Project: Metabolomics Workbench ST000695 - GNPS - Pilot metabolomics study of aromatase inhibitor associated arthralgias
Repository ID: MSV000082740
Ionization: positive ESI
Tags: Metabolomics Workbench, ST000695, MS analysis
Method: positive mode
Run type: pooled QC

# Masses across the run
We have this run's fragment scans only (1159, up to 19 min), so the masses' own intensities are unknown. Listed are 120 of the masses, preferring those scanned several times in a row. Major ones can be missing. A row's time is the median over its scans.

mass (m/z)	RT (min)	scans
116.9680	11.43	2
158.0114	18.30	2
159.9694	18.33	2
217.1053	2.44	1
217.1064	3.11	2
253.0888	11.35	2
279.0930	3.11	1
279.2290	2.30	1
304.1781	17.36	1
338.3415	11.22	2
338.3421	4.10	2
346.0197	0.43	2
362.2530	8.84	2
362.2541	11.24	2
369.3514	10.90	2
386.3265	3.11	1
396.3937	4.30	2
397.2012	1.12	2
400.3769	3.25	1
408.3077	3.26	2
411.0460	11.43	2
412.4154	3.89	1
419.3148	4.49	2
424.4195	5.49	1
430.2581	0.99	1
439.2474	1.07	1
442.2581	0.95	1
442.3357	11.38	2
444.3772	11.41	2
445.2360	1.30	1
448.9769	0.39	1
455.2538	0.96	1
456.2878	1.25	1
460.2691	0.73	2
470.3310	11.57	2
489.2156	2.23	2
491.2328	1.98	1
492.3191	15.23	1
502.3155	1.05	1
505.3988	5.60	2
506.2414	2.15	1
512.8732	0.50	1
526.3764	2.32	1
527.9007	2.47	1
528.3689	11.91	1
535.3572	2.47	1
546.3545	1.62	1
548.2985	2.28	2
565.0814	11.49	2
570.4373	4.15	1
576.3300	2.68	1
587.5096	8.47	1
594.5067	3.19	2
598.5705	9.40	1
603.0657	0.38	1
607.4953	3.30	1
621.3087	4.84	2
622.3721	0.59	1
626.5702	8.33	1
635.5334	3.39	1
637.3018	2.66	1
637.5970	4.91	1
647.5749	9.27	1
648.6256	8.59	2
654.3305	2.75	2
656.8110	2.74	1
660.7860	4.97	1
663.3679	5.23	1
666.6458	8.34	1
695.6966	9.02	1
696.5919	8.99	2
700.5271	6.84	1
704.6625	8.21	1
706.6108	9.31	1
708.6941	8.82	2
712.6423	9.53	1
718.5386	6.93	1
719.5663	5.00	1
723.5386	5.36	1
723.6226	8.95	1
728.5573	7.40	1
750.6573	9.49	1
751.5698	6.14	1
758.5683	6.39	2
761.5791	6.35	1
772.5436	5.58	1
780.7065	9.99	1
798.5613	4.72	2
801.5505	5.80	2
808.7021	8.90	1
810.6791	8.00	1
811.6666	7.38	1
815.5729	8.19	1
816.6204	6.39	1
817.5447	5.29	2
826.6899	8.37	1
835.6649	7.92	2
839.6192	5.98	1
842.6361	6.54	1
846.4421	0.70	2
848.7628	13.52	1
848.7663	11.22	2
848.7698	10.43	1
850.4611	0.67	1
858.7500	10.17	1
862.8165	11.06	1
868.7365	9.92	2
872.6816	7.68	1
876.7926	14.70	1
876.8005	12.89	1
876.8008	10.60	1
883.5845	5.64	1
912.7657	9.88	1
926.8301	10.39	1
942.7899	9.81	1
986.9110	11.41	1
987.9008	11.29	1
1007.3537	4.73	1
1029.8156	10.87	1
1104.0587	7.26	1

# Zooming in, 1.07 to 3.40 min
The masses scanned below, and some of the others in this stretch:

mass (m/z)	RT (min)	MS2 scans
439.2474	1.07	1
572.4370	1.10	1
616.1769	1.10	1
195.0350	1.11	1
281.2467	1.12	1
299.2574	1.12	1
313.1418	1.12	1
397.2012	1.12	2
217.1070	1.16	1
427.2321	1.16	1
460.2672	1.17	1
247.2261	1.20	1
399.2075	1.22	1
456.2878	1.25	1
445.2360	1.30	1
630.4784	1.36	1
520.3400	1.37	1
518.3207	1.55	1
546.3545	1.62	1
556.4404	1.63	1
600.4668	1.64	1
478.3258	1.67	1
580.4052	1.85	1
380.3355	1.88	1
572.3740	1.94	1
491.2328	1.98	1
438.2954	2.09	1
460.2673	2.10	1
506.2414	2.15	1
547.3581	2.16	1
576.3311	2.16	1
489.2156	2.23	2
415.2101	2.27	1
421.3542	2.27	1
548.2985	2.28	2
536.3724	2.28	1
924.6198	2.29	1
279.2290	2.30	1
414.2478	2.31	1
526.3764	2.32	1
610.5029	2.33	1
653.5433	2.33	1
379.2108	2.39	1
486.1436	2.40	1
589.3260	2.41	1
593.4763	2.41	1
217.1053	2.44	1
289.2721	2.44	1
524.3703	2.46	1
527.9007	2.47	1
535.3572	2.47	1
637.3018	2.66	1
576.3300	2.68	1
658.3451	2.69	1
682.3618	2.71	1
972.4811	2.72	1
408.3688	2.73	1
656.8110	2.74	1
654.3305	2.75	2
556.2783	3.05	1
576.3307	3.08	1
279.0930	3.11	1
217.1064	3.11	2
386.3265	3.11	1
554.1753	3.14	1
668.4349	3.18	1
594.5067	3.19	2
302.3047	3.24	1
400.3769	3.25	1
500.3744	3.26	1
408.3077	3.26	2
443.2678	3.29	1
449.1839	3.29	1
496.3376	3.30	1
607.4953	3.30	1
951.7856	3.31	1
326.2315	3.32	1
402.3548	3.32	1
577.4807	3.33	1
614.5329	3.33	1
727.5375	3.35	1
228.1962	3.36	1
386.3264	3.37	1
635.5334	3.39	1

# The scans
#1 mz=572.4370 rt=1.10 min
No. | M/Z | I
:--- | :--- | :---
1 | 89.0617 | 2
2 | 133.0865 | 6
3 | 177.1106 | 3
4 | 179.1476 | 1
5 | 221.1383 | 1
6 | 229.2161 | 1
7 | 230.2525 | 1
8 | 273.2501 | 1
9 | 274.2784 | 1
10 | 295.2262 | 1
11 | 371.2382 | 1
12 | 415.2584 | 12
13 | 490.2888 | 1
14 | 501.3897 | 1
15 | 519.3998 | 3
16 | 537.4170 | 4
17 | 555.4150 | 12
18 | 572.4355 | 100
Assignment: Ion formula C28H62NO10+; adduct and structure open. This scan alone may not settle the call.

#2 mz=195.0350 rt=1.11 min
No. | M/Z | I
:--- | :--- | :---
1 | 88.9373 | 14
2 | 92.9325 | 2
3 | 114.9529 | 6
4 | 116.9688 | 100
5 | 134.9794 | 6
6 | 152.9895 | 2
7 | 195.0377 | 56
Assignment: Reads as inorganic or metal-containing ion. Estimated probability 0.80.

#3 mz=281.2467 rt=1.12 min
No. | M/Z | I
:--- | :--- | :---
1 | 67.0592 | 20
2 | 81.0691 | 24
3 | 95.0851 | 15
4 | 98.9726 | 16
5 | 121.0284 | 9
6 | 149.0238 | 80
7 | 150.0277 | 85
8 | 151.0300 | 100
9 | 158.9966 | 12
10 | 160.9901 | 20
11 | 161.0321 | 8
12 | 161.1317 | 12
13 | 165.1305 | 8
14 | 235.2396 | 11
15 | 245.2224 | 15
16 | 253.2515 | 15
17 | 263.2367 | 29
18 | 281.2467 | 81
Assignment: Ion formula C18H33O2+; adduct and structure open. This scan alone may not settle the call. Much of the strong signal is not assigned to this ion.

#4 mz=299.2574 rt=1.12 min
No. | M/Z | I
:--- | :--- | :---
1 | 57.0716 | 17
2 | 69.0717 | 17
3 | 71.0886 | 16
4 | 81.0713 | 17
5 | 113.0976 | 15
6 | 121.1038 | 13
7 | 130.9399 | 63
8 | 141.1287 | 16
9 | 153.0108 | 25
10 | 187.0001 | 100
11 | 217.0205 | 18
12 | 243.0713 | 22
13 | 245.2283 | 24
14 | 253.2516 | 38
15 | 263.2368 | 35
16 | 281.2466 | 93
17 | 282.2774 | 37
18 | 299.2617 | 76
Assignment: Neutral losses: H2O to 281.2466, 2 H2O to 263.2368, CH2O2 to 253.2516. By mass alone: 141.1287 C9H17O+.

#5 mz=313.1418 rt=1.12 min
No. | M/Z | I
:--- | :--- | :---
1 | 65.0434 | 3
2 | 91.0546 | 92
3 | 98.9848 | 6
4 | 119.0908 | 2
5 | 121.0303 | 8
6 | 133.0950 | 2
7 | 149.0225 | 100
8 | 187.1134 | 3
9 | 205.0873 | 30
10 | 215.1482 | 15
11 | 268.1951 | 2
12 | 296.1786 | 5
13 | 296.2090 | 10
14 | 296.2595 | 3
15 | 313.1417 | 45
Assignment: Peaks explained: 205.0873 C12H13O3+, 149.0225 C8H5O3+, 91.0546 C7H7+. Likely Benzyl butyl phthalate, CCCCOC(=O)c1ccccc1C(=O)OCc1ccccc1 or a close isomer (C19H20O4, [M+H]+). Estimated probability 0.80.
Possible structures for C19H20O4 [M+H]+ (probability): 0.44 Benzyl butyl phthalate, CCCCOC(=O)c1ccccc1C(=O)OCc1ccccc1 | 0.56 something else

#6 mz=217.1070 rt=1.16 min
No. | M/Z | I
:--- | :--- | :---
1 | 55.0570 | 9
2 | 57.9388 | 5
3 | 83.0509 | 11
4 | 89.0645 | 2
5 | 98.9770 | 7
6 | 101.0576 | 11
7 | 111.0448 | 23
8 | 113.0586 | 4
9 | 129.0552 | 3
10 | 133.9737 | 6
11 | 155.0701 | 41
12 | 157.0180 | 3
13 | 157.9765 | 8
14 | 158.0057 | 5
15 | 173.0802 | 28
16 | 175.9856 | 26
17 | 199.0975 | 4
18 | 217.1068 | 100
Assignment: Fragment formulas: 173.0802 C8H13O4+, 155.0701 C8H11O3+. Tentatively Lactone G (AA-DEG), O=C1CCCCC(=O)OCCOCCO1 (C10H16O5, [M+H]+). Estimated probability 0.67.
Possible structures (probability): 0.67 Lactone G (AA-DEG), O=C1CCCCC(=O)OCCOCCO1 as [M+H]+ | 0.07 bis(2-hydroxyethyl) hexanedioate, O=C(CCCCC(=O)OCCO)OCCO as [M+H-H2O]+ | 0.26 something else

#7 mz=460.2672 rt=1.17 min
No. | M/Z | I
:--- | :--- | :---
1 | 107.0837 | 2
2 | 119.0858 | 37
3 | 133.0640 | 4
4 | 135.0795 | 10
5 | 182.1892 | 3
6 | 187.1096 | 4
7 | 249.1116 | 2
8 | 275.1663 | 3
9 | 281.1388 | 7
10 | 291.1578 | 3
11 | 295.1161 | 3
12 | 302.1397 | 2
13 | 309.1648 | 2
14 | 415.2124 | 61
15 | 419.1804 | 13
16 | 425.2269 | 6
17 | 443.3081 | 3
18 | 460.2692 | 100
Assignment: Likely formula C26H34O6 ([M+NH4]+, ion C26H38NO6+). This scan alone may not settle the call. Estimated probability 0.74.

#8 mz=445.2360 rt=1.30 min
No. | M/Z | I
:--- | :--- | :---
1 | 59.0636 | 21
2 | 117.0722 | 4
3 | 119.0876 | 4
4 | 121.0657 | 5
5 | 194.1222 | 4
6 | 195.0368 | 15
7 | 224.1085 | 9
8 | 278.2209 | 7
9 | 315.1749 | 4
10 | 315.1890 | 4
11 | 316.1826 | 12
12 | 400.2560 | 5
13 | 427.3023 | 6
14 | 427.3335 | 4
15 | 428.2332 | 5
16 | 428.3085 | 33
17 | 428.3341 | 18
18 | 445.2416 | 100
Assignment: By mass alone: 121.0657 C8H9O+.

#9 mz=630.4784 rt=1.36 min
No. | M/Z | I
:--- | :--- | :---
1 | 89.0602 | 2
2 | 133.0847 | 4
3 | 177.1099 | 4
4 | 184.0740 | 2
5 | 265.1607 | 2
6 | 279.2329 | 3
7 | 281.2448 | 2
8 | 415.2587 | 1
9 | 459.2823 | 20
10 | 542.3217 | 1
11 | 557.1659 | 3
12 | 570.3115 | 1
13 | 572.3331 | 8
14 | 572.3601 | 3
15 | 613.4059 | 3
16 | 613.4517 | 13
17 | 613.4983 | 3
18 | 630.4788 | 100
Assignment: Ion formula probably C31H68NO11+. This spectrum alone may not be enough to confirm it. Estimated probability 0.53.
Possible structures for C31H64O11 [M+NH4]+ (probability): 0.24 CCCCCCCCCCCOCCOCCOCCOCCOCCOCCOCCOCCOCCOCCO | 0.76 something else

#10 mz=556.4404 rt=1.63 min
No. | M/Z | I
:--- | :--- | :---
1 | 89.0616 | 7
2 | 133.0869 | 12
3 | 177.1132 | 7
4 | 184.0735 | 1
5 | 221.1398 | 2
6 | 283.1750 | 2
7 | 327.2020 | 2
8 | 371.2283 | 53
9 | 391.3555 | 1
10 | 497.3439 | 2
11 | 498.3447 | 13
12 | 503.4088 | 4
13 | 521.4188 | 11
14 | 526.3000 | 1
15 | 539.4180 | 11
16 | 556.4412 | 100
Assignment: [M+NH4]+ of C28H58O9; a weak lead is Octaethylene glycol monododecyl ether, CCCCCCCCCCCCOCCOCCOCCOCCOCCOCCOCCOCCO or something close to it. Estimated probability 0.60.

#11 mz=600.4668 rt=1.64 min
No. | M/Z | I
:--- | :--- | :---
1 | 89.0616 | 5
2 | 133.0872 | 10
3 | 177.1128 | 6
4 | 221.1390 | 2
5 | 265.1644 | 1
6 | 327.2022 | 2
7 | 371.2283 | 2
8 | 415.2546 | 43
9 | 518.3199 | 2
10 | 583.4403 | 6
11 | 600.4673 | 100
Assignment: [M+NH4]+ of C30H62O10; a weak lead is Polidocanol, CCCCCCCCCCCCOCCOCCOCCOCCOCCOCCOCCOCCOCCO or something close to it. Estimated probability 0.65.

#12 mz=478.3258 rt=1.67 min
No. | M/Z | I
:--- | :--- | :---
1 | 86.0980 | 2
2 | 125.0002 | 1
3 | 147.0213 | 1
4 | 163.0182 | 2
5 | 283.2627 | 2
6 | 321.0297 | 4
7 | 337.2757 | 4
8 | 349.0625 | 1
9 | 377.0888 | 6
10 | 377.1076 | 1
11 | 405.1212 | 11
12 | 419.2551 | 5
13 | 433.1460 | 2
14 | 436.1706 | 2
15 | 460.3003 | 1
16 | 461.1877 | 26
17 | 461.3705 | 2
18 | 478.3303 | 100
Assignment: Ion formula probably C24H49NO6P+. Another ion of the same compound would help confirm this.

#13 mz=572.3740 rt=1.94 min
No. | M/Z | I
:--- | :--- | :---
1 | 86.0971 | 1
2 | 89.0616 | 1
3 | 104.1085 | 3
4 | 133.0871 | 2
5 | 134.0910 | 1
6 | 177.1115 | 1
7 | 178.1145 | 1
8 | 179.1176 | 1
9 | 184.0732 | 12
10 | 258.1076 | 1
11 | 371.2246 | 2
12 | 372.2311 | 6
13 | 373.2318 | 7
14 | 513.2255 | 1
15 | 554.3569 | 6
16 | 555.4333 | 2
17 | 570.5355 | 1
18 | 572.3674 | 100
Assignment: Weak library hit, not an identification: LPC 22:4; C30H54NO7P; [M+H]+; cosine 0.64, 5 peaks. By mass alone: 86.0971 C5H12N+.

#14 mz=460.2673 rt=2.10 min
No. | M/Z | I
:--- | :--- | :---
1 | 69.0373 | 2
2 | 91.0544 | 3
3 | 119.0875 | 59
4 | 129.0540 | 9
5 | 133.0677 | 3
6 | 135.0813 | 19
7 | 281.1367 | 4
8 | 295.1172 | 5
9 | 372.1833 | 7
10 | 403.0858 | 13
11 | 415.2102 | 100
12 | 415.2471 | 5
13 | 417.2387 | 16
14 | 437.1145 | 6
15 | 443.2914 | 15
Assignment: Neutral losses: C2H7N to 415.2102. By mass alone: 135.0813 C9H11O+.

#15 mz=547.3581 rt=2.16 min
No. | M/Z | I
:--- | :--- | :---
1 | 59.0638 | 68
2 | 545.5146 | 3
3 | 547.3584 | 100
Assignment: Ion formula probably C27H56KO8+. Another ion of the same compound would help confirm this.

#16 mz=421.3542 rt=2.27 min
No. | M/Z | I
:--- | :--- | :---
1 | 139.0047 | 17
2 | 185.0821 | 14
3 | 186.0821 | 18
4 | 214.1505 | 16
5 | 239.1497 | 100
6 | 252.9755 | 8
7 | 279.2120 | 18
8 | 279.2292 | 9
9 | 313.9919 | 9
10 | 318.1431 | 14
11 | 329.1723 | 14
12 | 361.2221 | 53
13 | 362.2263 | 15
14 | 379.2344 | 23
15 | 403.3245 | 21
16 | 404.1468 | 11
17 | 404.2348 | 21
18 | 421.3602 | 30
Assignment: Ion formula probably C23H49O6+. This scan alone may not settle the call.

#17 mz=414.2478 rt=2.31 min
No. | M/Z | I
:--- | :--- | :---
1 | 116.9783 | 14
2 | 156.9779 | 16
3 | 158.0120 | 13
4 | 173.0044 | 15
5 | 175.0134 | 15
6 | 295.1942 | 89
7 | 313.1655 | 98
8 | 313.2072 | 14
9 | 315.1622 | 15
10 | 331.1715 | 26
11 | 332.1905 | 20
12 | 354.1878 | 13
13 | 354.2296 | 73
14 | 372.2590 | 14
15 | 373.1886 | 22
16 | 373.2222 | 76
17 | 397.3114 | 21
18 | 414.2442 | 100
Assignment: Neutral losses: C2H4O2 to 354.2296.

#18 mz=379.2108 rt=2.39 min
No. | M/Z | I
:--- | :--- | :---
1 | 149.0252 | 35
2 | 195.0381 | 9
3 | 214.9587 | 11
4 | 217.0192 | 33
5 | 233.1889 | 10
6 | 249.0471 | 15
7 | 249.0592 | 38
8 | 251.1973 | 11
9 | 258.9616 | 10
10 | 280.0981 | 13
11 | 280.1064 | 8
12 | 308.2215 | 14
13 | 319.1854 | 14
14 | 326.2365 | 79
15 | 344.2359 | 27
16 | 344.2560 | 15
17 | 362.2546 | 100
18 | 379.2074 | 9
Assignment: Ion formula probably C21H31O6+. This spectrum alone may not be enough to confirm it. Much of the strong signal is not assigned to this ion.

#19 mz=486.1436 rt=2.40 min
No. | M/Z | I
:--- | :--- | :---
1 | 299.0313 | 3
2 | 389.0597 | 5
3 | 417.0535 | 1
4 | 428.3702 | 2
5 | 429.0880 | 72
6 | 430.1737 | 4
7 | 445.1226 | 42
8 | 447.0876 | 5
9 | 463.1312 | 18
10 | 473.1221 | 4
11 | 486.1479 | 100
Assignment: Reads as siloxane background ion. Estimated probability 0.95.

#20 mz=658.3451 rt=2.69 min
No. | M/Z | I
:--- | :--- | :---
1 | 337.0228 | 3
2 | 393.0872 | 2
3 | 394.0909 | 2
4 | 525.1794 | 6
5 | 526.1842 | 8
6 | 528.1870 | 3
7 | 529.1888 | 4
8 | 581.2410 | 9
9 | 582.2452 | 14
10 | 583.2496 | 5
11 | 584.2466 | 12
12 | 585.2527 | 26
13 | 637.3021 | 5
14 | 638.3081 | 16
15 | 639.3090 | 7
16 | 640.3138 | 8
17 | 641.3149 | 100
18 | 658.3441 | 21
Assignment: Formula candidates: C32H52NO13+, score 0.19.

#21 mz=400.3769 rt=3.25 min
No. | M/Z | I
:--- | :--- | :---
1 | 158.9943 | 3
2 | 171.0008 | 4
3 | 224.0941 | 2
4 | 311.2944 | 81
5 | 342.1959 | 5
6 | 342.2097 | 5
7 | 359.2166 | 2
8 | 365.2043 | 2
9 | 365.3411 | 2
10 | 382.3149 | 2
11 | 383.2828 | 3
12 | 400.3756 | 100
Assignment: Formula candidates: C24H50NO3+, score 0.42.

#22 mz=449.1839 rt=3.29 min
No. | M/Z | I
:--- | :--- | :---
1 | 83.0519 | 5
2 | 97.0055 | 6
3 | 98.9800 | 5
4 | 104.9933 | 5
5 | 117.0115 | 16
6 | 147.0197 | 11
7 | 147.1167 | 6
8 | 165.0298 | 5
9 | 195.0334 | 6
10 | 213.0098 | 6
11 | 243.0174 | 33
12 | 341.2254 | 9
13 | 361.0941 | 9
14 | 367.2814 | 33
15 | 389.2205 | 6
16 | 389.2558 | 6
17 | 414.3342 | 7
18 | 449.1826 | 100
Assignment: By mass alone: 147.1167 C11H15+.

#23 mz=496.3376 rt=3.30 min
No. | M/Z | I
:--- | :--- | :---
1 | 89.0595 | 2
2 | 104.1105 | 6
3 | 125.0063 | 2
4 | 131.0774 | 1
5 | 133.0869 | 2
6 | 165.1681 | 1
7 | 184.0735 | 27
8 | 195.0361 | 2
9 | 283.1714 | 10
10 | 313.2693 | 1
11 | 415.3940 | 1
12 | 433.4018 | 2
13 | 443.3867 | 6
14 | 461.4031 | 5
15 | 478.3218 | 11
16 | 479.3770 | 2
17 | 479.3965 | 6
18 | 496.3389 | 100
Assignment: Ion formula C24H51NO7P+; adduct and structure open. This scan alone may not settle the call.

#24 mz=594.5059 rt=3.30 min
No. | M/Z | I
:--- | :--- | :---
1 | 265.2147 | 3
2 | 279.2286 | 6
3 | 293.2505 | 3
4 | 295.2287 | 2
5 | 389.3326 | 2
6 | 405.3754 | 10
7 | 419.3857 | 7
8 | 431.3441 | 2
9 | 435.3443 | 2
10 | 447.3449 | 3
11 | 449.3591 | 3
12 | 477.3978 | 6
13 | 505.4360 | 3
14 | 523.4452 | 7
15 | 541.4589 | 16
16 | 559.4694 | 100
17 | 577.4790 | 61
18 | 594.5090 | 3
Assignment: Neutral losses: NH3 to 577.4790, H2O + NH3 to 559.4694.

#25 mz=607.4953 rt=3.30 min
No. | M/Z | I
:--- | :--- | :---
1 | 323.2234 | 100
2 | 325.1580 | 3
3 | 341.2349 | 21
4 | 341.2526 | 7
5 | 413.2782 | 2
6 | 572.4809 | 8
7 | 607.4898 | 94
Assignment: Ion formula probably C37H67O6+. This scan alone may not settle the call. Estimated probability 0.72.

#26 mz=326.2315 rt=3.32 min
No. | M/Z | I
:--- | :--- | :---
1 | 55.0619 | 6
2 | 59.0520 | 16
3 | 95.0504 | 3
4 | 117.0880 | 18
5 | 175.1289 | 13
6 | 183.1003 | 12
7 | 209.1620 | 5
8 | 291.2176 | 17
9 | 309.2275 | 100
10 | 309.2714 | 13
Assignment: Ion formula probably C18H32NO4+. This spectrum alone may not be enough to confirm it.

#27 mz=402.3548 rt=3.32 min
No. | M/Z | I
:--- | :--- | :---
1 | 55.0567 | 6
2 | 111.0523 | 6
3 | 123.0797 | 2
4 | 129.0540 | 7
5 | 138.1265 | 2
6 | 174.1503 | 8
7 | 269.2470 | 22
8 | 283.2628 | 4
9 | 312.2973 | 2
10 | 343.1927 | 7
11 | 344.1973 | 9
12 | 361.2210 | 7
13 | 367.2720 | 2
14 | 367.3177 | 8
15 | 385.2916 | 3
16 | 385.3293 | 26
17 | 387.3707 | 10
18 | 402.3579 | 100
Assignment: Neutral losses: NH3 to 385.3293, H2O + NH3 to 367.3177. By mass alone: 174.1503 C9H20NO2+.

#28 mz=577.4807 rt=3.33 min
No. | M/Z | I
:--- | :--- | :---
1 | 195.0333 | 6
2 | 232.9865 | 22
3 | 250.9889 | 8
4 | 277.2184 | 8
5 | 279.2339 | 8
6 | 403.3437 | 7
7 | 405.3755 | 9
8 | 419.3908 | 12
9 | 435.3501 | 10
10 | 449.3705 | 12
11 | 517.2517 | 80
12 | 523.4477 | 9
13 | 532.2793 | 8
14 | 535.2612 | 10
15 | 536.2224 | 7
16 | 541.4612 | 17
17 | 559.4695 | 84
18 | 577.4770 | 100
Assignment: Neutral losses: H2O to 559.4695, 2 H2O to 541.4612.

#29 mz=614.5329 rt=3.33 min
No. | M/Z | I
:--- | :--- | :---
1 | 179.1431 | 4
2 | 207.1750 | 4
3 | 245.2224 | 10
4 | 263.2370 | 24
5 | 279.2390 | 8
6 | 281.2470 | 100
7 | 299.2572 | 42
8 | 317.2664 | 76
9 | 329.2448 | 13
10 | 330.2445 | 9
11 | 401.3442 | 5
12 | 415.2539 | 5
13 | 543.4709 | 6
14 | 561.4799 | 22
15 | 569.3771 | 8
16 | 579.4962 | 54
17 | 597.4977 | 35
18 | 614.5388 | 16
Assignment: Peaks explained: 579.4962 C36H67O5+, 299.2572 C18H35O3+, 281.2470 C18H33O2+, 263.2370 C18H31O+. Likely formula C36H68O6 ([M+NH4]+, ion C36H72NO6+). Estimated probability 0.86.

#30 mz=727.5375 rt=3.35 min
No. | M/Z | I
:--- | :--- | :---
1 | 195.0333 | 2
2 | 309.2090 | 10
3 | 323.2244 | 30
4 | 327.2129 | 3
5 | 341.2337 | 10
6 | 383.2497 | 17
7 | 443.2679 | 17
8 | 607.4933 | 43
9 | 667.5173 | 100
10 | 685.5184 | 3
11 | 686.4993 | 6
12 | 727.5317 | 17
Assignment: Formula candidates: C40H76N2O7P+, score 0.21. Neutral losses: C2H4O2 to 667.5173.

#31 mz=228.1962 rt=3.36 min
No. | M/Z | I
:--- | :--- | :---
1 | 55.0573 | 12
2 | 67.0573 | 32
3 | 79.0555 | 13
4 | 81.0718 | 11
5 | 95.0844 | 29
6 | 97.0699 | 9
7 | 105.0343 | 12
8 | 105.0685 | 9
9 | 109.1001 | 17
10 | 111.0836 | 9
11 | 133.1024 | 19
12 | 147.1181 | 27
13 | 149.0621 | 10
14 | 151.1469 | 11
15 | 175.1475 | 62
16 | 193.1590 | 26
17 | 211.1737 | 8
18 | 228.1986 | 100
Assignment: Neutral losses: H2O + NH3 to 193.1590.

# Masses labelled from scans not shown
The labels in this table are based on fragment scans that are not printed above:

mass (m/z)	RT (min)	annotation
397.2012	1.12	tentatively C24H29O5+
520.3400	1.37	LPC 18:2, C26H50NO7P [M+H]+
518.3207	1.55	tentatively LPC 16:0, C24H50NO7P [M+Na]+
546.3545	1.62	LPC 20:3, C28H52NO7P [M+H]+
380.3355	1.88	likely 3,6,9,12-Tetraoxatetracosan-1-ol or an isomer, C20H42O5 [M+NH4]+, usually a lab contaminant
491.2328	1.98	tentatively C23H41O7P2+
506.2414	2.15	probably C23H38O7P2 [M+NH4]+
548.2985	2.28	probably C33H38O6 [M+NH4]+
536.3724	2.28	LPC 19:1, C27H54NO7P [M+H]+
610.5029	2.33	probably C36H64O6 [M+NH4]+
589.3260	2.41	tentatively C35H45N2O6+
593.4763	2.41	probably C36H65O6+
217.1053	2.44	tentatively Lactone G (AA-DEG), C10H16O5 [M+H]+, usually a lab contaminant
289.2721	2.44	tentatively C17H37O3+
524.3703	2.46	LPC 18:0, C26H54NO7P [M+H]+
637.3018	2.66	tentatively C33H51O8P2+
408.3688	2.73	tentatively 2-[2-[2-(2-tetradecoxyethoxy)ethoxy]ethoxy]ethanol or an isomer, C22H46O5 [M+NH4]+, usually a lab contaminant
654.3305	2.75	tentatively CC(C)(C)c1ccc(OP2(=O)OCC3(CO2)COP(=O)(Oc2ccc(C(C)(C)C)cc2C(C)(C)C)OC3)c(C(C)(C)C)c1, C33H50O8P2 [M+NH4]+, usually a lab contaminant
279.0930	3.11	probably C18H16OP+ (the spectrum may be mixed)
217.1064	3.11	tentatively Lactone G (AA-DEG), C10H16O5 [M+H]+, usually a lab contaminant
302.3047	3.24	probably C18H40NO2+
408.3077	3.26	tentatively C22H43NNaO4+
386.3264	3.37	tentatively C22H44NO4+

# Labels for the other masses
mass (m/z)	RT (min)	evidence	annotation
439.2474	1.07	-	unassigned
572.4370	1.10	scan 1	probably C28H62NO10+
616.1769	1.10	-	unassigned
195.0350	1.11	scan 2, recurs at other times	probably an inorganic or metal-containing ion (perhaps background, or a peak's tail)
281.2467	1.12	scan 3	probably C18H33O2+ (the spectrum may be mixed)
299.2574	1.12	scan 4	unassigned
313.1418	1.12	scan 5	likely Benzyl butyl phthalate or an isomer, C19H20O4 [M+H]+, usually a lab contaminant
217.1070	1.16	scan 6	tentatively Lactone G (AA-DEG), C10H16O5 [M+H]+, usually a lab contaminant
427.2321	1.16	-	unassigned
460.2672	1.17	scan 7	probably C26H34O6 [M+NH4]+
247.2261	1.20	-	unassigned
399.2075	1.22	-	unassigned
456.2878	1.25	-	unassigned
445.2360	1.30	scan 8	unassigned
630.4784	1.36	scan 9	tentatively C31H68NO11+
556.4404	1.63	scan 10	tentatively Octaethylene glycol monododecyl ether or an isomer, C28H58O9 [M+NH4]+, usually a lab contaminant
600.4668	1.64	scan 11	tentatively Polidocanol or an isomer, C30H62O10 [M+NH4]+, usually a lab contaminant
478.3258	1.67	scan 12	tentatively C24H49NO6P+
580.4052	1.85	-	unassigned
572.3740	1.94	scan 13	unassigned
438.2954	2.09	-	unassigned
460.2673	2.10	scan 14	unassigned
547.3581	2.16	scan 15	tentatively C27H56KO8+
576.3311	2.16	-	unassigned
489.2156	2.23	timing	probably [M+H]+ of the molecule that gives 506.2414 (C23H38O7P2)
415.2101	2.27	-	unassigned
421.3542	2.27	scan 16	tentatively C23H49O6+
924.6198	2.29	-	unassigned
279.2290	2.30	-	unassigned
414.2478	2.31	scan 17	unassigned
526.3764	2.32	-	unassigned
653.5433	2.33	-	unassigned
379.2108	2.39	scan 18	tentatively C21H31O6+ (the spectrum may be mixed)
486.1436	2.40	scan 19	probably a siloxane background ion
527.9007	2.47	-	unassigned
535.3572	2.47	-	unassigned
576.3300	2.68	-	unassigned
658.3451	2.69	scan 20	unassigned
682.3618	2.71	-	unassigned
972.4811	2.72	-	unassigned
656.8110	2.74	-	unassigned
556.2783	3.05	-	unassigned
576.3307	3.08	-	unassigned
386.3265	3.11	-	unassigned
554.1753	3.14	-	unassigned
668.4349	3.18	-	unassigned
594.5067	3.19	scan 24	unassigned
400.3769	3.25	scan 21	unassigned
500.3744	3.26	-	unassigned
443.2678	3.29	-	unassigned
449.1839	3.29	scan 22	unassigned
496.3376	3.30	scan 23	probably C24H51NO7P+
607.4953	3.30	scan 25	tentatively C37H67O6+
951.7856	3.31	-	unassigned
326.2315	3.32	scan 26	tentatively C18H32NO4+
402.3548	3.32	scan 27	unassigned
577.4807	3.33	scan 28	unassigned
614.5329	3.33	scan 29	probably C36H68O6 [M+NH4]+
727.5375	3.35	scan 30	unassigned
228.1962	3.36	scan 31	unassigned
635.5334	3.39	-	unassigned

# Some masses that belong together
- At 2.15 min, 2 masses probably come from one molecule, C23H38O7P2: 506.2414 [M+NH4]+ and 489.2156 [M+H]+.